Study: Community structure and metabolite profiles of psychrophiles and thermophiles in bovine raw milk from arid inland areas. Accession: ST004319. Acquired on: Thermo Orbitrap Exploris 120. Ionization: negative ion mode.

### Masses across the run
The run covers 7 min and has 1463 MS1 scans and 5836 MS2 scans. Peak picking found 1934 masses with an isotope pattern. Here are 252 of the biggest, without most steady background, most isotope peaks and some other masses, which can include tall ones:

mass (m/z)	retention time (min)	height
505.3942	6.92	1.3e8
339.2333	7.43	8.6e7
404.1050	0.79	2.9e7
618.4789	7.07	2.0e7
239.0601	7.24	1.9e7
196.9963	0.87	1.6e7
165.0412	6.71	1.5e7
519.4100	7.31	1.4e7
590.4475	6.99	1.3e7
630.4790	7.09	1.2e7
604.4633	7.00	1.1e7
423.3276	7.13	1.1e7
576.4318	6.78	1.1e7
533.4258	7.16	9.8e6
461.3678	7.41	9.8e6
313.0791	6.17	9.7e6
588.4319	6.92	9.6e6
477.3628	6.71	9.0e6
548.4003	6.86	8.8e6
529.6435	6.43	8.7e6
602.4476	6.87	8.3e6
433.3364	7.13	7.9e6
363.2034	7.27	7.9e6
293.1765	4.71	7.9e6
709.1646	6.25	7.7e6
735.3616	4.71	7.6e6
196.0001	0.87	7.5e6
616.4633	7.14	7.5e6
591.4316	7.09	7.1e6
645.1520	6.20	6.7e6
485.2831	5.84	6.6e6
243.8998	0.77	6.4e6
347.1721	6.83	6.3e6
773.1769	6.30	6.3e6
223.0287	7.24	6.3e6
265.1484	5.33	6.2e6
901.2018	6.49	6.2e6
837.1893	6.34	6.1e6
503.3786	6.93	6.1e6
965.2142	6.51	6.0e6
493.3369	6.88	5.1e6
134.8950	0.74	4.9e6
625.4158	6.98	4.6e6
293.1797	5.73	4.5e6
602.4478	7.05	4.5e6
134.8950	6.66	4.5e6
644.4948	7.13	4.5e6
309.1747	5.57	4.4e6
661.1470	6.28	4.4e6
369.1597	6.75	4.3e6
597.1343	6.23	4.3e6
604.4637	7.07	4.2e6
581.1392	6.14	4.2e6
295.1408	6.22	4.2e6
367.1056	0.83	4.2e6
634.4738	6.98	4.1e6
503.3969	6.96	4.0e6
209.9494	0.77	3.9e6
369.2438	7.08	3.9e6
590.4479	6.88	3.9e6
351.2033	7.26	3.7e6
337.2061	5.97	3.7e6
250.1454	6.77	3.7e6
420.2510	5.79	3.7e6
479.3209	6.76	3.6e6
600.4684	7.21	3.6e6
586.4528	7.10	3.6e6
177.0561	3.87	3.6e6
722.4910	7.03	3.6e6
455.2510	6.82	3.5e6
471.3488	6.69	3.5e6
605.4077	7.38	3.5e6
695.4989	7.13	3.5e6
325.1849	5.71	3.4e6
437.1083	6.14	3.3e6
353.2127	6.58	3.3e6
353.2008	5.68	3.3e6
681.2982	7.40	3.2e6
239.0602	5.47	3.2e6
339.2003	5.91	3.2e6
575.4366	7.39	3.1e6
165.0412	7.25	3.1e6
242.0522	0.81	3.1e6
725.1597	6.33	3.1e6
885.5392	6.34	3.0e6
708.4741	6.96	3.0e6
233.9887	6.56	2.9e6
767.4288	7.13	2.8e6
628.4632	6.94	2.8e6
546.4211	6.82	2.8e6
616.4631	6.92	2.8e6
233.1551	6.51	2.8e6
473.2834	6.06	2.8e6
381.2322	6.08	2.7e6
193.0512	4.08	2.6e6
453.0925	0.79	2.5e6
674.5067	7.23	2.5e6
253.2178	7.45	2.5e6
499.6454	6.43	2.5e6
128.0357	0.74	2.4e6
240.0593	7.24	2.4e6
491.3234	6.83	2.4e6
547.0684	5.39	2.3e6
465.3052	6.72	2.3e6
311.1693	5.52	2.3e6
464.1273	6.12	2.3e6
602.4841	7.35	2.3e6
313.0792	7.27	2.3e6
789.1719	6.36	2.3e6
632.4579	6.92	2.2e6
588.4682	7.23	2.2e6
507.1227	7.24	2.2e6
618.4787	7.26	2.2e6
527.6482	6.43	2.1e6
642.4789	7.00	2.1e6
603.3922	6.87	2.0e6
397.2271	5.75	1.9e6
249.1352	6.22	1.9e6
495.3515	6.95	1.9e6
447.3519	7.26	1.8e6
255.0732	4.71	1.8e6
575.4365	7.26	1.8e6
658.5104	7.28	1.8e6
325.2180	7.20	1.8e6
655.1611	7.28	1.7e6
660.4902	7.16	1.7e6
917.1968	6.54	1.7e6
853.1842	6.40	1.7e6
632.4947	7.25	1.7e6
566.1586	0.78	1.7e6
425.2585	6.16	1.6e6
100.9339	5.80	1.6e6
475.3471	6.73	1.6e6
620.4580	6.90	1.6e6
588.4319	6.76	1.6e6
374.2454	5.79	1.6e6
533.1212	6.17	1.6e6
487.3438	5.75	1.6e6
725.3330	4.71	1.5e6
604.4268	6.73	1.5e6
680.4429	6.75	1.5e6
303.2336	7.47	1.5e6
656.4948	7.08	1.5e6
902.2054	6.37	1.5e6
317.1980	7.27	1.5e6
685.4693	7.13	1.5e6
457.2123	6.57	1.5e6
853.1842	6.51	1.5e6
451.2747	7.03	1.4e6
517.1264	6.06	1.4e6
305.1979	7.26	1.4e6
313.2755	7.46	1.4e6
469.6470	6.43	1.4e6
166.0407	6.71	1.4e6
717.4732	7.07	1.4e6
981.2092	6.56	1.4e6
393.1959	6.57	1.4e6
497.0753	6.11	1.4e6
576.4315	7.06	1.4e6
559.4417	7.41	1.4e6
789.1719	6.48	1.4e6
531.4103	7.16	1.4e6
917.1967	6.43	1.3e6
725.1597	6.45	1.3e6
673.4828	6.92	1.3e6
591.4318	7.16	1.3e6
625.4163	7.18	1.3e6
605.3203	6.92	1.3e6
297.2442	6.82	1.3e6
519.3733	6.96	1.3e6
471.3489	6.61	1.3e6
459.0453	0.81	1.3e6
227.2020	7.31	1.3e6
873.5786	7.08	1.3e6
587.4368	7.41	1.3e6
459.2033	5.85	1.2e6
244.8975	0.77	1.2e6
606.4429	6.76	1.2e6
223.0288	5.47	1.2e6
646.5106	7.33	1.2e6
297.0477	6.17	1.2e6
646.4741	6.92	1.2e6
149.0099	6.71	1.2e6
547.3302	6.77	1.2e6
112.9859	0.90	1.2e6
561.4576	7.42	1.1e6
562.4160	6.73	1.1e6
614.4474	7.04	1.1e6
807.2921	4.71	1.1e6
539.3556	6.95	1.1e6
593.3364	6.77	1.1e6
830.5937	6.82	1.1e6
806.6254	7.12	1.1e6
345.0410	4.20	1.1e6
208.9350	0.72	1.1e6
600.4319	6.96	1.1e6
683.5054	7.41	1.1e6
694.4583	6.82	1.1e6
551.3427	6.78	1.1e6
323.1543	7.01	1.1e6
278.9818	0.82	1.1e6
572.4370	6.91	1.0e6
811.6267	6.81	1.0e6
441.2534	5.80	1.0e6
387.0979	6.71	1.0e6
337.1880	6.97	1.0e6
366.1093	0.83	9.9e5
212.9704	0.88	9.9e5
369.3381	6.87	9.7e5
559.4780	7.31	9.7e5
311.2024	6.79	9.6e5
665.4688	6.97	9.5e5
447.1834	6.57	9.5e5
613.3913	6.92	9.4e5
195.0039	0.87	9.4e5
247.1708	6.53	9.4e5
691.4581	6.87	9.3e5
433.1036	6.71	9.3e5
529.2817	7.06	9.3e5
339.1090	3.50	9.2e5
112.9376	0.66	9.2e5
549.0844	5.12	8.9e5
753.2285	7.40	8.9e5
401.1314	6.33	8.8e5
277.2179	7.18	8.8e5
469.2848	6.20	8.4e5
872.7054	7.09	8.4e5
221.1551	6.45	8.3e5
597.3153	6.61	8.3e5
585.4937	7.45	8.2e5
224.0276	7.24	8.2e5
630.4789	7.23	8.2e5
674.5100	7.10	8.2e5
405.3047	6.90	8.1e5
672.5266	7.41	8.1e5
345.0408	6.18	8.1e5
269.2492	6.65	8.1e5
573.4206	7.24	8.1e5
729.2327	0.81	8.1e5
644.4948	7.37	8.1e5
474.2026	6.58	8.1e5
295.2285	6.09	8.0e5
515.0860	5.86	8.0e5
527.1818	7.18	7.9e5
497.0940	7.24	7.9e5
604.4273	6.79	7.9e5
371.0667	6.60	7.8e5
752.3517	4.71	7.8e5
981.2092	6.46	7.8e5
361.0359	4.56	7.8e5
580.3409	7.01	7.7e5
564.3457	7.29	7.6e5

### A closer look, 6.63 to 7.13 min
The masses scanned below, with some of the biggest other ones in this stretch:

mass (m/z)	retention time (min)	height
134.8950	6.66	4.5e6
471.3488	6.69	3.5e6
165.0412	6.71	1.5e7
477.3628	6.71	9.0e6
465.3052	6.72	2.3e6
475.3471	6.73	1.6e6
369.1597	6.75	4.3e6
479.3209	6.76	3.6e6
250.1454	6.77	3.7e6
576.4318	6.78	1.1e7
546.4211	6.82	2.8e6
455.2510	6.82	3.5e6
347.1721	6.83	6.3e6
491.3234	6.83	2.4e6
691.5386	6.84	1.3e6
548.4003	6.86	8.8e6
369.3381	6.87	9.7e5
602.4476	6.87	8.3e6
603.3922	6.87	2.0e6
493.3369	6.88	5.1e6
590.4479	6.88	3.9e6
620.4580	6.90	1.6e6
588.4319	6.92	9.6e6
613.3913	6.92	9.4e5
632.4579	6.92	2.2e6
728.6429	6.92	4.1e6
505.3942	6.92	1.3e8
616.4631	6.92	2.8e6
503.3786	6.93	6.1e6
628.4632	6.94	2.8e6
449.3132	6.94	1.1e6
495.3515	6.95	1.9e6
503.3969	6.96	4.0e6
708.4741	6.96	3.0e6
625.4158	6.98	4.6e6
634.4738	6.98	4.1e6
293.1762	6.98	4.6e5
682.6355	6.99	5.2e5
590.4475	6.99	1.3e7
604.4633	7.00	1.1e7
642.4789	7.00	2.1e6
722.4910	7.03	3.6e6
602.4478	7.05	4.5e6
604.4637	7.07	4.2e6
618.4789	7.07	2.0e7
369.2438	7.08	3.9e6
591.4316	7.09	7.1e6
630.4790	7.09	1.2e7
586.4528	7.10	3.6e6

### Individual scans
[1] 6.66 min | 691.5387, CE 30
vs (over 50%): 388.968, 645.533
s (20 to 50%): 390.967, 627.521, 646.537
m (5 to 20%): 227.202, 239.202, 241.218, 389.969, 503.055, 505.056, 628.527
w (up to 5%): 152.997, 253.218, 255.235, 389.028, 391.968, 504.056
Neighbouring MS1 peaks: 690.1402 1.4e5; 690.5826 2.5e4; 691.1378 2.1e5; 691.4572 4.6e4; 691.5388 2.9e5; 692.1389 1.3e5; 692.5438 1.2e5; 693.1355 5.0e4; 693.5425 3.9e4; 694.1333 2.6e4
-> Reads as inorganic or metal-containing ion. The spectrum may be mixed.

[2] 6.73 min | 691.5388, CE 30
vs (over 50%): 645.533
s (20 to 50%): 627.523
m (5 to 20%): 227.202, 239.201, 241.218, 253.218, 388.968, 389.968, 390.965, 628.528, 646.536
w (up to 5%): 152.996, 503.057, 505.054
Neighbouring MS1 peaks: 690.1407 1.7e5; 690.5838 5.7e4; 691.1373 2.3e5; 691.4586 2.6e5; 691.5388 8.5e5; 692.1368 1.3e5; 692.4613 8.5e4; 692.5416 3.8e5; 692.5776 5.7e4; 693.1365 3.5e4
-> Reads as inorganic or metal-containing ion.

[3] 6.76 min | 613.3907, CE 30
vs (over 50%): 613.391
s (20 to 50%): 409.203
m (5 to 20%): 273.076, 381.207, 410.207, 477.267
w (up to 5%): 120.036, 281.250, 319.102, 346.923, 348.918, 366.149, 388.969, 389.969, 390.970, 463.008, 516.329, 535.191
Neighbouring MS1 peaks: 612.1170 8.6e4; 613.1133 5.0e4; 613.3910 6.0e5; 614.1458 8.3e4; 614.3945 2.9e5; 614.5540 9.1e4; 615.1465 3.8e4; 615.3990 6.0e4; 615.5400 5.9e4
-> Ranked ion formulas (unconfirmed): C32H57N2O7S- 0.35. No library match.

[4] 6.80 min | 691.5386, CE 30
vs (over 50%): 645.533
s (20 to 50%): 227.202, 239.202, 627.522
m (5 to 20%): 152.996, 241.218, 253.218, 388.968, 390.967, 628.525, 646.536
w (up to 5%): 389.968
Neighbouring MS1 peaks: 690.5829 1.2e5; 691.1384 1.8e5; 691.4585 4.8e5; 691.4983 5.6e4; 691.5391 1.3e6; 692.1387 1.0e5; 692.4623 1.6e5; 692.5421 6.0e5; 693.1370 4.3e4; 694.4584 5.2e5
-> Reads as inorganic or metal-containing ion.

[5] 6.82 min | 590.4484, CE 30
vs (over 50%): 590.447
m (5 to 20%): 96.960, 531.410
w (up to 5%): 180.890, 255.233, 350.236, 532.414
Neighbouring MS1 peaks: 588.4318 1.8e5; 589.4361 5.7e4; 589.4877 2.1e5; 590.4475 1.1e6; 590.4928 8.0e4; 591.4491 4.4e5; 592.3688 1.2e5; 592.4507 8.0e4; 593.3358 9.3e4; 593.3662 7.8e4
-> Likely formula C32H65NO6S ([M-H]-, ion C32H64NO6S-). Class: Fatty Acyls.
Assigned peaks:
96.960 HO4S-
255.233 C16H31O2-
350.236 C17H36NO4S-
531.410 C30H59O5S- (C2H5NO lost)
590.447 C32H64NO6S- precursor

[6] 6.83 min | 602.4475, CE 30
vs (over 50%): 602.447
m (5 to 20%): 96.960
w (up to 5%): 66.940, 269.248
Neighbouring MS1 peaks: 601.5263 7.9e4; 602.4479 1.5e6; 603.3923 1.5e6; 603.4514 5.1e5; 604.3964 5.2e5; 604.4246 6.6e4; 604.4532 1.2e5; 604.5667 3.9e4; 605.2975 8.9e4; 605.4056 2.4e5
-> Ion formula probably C33H64NO6S-.
Assigned peaks:
96.960 HO4S-
269.248 C17H33O2-
602.447 C33H64NO6S- precursor
Possible structures for C33H65NO6S [M-H]- (probability):
CCCCCCCCCCCC=CC(O)C(CS(=O)(=O)O)NC(=O)C(O)CCCCCCCCCCCCCCC: 0.12
CCCCCCCCCCCCCCCCC=CC(O)C(CS(=O)(=O)O)NC(=O)C(O)CCCCCCCCCC: 0.03
CCCCCCCCCCC=CC(O)C(CS(=O)(=O)O)NC(=O)C(O)CCCCCCCCCCCCCCCC: 0.03
something else: 0.82

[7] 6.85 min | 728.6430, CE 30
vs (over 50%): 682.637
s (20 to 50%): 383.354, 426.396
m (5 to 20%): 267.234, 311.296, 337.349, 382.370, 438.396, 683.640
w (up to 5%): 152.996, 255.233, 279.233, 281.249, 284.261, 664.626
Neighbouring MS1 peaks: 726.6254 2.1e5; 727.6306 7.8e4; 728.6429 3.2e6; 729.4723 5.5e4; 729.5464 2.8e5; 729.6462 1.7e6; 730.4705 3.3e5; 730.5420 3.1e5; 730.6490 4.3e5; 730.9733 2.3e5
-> Composition C43H86NO7-; not identified further. Class: Sphingolipids.
Assigned peaks:
255.233 C16H31O2-
267.234 C17H31O2-
281.249 C18H33O2-
311.296 C20H39O2-
337.349 C23H45O-
382.370 C24H48NO2-
383.354 C24H47O3-
426.396 C26H52NO3-
438.396 C27H52NO3-
682.637 C42H84NO5- (CH2O2 lost)

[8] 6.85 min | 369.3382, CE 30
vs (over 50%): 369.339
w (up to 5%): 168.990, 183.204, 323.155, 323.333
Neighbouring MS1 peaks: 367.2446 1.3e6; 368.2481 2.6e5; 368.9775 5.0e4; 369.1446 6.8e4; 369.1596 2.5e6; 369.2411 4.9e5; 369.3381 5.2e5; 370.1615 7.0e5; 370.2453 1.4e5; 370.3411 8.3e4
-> Composition C23H45O3-; not identified further. The spectrum may be mixed.

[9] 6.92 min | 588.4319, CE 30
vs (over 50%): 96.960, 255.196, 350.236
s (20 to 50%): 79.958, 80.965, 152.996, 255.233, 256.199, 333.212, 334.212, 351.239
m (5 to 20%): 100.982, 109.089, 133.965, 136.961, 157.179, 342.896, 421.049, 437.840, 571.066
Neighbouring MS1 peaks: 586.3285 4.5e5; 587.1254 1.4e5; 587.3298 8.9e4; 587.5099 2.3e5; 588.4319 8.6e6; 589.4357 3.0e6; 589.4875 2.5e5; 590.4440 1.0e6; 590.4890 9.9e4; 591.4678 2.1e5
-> Likely formula C32H63NO6S ([M-H]-, ion C32H62NO6S-). Class: Fatty Acyls.
Assigned peaks:
80.965 HO3S-
96.960 HO4S-
255.196 C15H27O3-
255.233 C16H31O2-
333.212 C17H33O4S-
Possible structures for C32H63NO6S [M-H]- (probability):
CC(C)CCCCCCCCCCCC(O)C(CS(=O)(=O)O)NC(=O)C(=O)CCCCCCCCCCC(C)C: 0.51
CCCCCC=CCCCCCCC(O)C(=O)NC(CS(=O)(=O)O)C(O)CCCCCCCCCCCCCC: 0.20
something else: 0.29

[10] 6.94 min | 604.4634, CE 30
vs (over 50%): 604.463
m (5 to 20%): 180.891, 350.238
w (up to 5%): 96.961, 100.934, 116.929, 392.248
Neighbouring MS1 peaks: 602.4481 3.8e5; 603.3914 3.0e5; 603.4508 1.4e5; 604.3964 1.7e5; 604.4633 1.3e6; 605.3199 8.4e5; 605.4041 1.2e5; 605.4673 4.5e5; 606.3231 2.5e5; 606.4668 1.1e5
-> Likely formula C33H67NO6S ([M-H]-, ion C33H66NO6S-).

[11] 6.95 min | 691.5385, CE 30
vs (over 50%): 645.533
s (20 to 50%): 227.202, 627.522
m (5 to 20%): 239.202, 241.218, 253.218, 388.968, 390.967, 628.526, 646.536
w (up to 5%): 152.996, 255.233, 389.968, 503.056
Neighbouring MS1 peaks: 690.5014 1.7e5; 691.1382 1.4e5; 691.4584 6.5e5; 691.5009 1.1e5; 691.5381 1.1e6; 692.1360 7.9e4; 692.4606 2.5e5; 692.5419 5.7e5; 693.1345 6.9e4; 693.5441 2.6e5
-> Reads as inorganic or metal-containing ion.

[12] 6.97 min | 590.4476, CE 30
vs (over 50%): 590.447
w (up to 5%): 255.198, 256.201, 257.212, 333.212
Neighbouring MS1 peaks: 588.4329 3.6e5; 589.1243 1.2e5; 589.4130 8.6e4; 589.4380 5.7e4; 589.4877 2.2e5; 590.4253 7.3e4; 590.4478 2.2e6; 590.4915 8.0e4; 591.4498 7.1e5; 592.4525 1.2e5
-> Composition C32H64NO6S-; not identified further. This scan alone may not settle the call.
Assigned peaks:
255.198 C15H27O3-
257.212 C15H29O3-
333.212 C17H33O4S-
590.447 C32H64NO6S- precursor
Possible structures for C32H65NO6S [M-H]- (probability):
CC(C)CCCCCCCCCCCC(O)C(CS(=O)(=O)O)NC(=O)C(O)CCCCCCCCCCC(C)C: 0.30
CCCCCCCCCCCCCCC(O)C(CS(=O)(=O)O)NC(=O)C(O)CCCCCCCCCCCCC: 0.15
something else: 0.55

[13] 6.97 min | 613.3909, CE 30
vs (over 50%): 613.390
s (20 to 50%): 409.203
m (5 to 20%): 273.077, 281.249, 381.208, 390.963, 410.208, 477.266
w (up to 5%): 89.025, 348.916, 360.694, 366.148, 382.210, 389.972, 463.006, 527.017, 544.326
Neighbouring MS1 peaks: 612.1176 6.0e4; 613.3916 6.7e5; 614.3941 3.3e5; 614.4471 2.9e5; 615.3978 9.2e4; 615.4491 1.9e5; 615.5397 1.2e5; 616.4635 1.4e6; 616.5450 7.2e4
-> Ion formula probably C40H53O5-.
Assigned peaks:
273.077 C15H13O5-
281.249 C18H33O2-
381.208 C24H29O4-
409.203 C25H29O5-
477.266 C30H37O5-
613.390 C40H53O5- precursor

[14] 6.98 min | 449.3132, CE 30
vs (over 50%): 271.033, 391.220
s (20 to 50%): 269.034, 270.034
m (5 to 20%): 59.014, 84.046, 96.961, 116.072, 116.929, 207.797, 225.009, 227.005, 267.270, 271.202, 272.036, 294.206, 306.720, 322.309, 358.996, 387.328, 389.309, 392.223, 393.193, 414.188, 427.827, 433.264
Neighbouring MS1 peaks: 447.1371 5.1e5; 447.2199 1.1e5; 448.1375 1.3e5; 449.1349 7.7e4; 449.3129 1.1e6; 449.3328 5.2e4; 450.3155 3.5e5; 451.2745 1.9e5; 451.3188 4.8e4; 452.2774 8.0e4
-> No formula scored well. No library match.

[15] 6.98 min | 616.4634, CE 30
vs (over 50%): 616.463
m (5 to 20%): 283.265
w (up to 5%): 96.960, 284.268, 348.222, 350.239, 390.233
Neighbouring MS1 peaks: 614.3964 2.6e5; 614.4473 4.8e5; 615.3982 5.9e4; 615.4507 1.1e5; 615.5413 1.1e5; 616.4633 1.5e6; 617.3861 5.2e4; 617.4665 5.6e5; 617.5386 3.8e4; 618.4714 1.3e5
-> Likely formula C34H67NO6S ([M-H]-, ion C34H66NO6S-). Class: Fatty Acyls.
Assigned peaks:
96.960 HO4S-
283.265 C18H35O2-
348.222 C17H34NO4S-
350.239 C17H36NO4S-
390.233 C19H36NO5S-
616.463 C34H66NO6S- precursor
Possible structures for C34H67NO6S [M-H]- (probability):
Flavocristamide A, CC(C)CCCCCCCCCC=CC(O)C(CS(=O)(=O)O)NC(=O)CC(O)CCCCCCCCCCCC(C)C: 0.49
CCCCCCCCCCCCC=CC(O)C(CS(=O)(=O)O)NC(=O)C(O)CCCCCCCCCCCCCCC: 0.08
something else: 0.43

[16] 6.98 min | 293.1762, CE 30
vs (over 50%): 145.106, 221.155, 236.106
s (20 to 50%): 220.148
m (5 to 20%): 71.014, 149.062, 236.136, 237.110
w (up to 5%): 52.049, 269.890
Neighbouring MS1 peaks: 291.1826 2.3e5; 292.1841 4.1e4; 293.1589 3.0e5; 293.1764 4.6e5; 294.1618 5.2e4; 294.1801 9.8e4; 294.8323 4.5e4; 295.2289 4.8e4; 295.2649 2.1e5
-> Likely formula C17H26O4 ([M-H]-, ion C17H25O4-).
Assigned peaks:
71.014 C3H3O2-
149.062 C9H9O2-
220.148 C14H20O2-•
221.155 C14H21O2- (C3H4O2 lost)
236.106 C13H16O4-•
Possible structures for C17H26O4 [M-H]- (probability):
CC(C)(C)C1=CC(O)(CCC(=O)O)C=C(C(C)(C)C)C1=O: 0.35
CCOC(=O)C1=CC(O)(C(C)(C)C)C(=O)C(C(C)(C)C)=C1: 0.04
(3,5-ditert-butyl-4-hydroxyphenyl) 3-hydroxypropanoate, CC(C)(C)c1cc(OC(=O)CCO)cc(C(C)(C)C)c1O: 0.04
something else: 0.57

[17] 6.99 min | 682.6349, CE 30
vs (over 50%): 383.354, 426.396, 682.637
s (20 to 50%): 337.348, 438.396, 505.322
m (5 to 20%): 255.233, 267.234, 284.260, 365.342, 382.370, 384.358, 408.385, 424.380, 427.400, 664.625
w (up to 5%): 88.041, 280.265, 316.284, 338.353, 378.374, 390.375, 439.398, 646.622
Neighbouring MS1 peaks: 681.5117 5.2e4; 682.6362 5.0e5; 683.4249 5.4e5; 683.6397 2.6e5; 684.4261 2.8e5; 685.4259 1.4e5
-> Tentatively the lipid Cer 42:0;O4 (C42H85NO5, [M-H]-). The spectrum may be mixed.
Assigned peaks:
88.041 C3H6NO2-
255.233 C16H31O2-
267.234 C17H31O2-
284.260 C17H34NO2-
337.348 C23H45O-
365.342 C24H45O2-
382.370 C24H48NO2-
383.354 C24H47O3-
408.385 C26H50NO2-
424.380 C26H50NO3-
426.396 C26H52NO3-
438.396 C27H52NO3-
664.625 C42H82NO4- (H2O lost)
682.637 C42H84NO5- precursor

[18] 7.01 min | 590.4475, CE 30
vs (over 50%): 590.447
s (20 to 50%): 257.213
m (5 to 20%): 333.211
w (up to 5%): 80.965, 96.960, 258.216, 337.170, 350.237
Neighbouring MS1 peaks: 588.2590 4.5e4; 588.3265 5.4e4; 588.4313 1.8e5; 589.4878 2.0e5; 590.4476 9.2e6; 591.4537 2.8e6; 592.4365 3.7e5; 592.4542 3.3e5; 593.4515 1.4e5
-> Composition C32H64NO6S-; not identified further. Class: Fatty Acyls.
Assigned peaks:
80.965 HO3S-
96.960 HO4S-
257.213 C15H29O3-
333.211 C17H33O4S-
350.237 C17H36NO4S-
590.447 C32H64NO6S- precursor

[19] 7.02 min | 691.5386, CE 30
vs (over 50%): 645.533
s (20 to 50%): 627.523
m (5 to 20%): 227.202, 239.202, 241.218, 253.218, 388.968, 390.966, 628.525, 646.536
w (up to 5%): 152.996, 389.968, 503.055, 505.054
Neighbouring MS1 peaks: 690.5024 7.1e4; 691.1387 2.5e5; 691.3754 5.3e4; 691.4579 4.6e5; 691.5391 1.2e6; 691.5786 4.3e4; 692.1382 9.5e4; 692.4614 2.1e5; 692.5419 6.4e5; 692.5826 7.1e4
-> Reads as inorganic or metal-containing ion.

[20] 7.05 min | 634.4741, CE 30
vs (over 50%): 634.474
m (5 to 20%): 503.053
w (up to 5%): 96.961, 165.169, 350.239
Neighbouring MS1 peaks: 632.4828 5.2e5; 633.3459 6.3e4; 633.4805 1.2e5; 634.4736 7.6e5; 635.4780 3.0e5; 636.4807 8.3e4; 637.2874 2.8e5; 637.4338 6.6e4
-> Ion formula probably C34H68NO7S-. This ion alone may not settle the call.

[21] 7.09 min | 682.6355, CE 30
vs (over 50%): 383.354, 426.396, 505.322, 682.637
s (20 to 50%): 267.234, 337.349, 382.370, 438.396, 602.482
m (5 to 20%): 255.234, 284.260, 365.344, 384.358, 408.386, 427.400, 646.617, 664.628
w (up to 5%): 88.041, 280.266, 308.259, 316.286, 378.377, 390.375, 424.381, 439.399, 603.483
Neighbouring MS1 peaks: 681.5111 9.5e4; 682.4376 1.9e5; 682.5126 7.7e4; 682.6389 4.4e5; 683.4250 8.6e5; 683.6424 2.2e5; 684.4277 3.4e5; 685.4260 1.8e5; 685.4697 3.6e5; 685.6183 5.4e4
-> Tentatively the lipid Cer 42:0;O4 (C42H85NO5, [M-H]-). The spectrum may be mixed.
Assigned peaks:
88.041 C3H6NO2-
255.234 C16H31O2-
267.234 C17H31O2-
284.260 C17H34NO2-
308.259 C19H34NO2-
316.286 C18H38NO3-
337.349 C23H45O-
365.344 C24H45O2-
382.370 C24H48NO2-
383.354 C24H47O3-
408.386 C26H50NO2-
424.381 C26H50NO3-
426.396 C26H52NO3-
438.396 C27H52NO3-
646.617 C42H80NO3- (2 H2O lost)
664.628 C42H82NO4- (H2O lost)
682.637 C42H84NO5- precursor

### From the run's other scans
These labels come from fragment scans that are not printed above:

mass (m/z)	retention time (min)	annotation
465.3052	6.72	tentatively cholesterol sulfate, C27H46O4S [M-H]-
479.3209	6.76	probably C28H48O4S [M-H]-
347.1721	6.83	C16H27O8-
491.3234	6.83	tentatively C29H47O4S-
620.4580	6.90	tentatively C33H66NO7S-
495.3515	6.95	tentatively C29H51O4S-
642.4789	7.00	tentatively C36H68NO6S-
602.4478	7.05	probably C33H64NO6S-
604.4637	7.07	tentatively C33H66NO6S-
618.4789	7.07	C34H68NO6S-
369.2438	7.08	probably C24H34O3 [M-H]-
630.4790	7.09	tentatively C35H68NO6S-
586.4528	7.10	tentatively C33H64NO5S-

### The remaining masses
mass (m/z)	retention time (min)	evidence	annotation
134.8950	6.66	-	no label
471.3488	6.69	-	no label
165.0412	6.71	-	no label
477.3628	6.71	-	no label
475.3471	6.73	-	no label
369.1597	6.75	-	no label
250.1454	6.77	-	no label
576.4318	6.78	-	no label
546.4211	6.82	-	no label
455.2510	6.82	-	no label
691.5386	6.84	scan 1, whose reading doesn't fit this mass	no label
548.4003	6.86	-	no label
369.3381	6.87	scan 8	probably C23H45O3- (the spectrum may be mixed)
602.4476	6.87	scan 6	tentatively C33H64NO6S-
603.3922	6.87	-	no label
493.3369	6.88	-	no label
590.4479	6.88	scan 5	probably C32H65NO6S [M-H]-
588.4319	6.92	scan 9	probably C32H63NO6S [M-H]-
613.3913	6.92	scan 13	tentatively C40H53O5-
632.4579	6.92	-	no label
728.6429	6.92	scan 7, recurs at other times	C43H86NO7- (perhaps background, or a peak's tail)
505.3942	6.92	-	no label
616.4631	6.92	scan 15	probably C34H67NO6S [M-H]-
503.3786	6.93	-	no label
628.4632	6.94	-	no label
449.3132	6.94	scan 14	no label
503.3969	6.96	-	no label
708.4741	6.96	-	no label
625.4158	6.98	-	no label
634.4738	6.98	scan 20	tentatively C34H68NO7S-
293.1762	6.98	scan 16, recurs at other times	probably C17H26O4 [M-H]- (perhaps background, or a peak's tail)
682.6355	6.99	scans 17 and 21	tentatively Cer 42:0;O4, C42H85NO5 [M-H]- (the spectrum may be mixed)
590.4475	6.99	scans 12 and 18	probably C32H64NO6S-
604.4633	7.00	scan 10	probably C33H67NO6S [M-H]-
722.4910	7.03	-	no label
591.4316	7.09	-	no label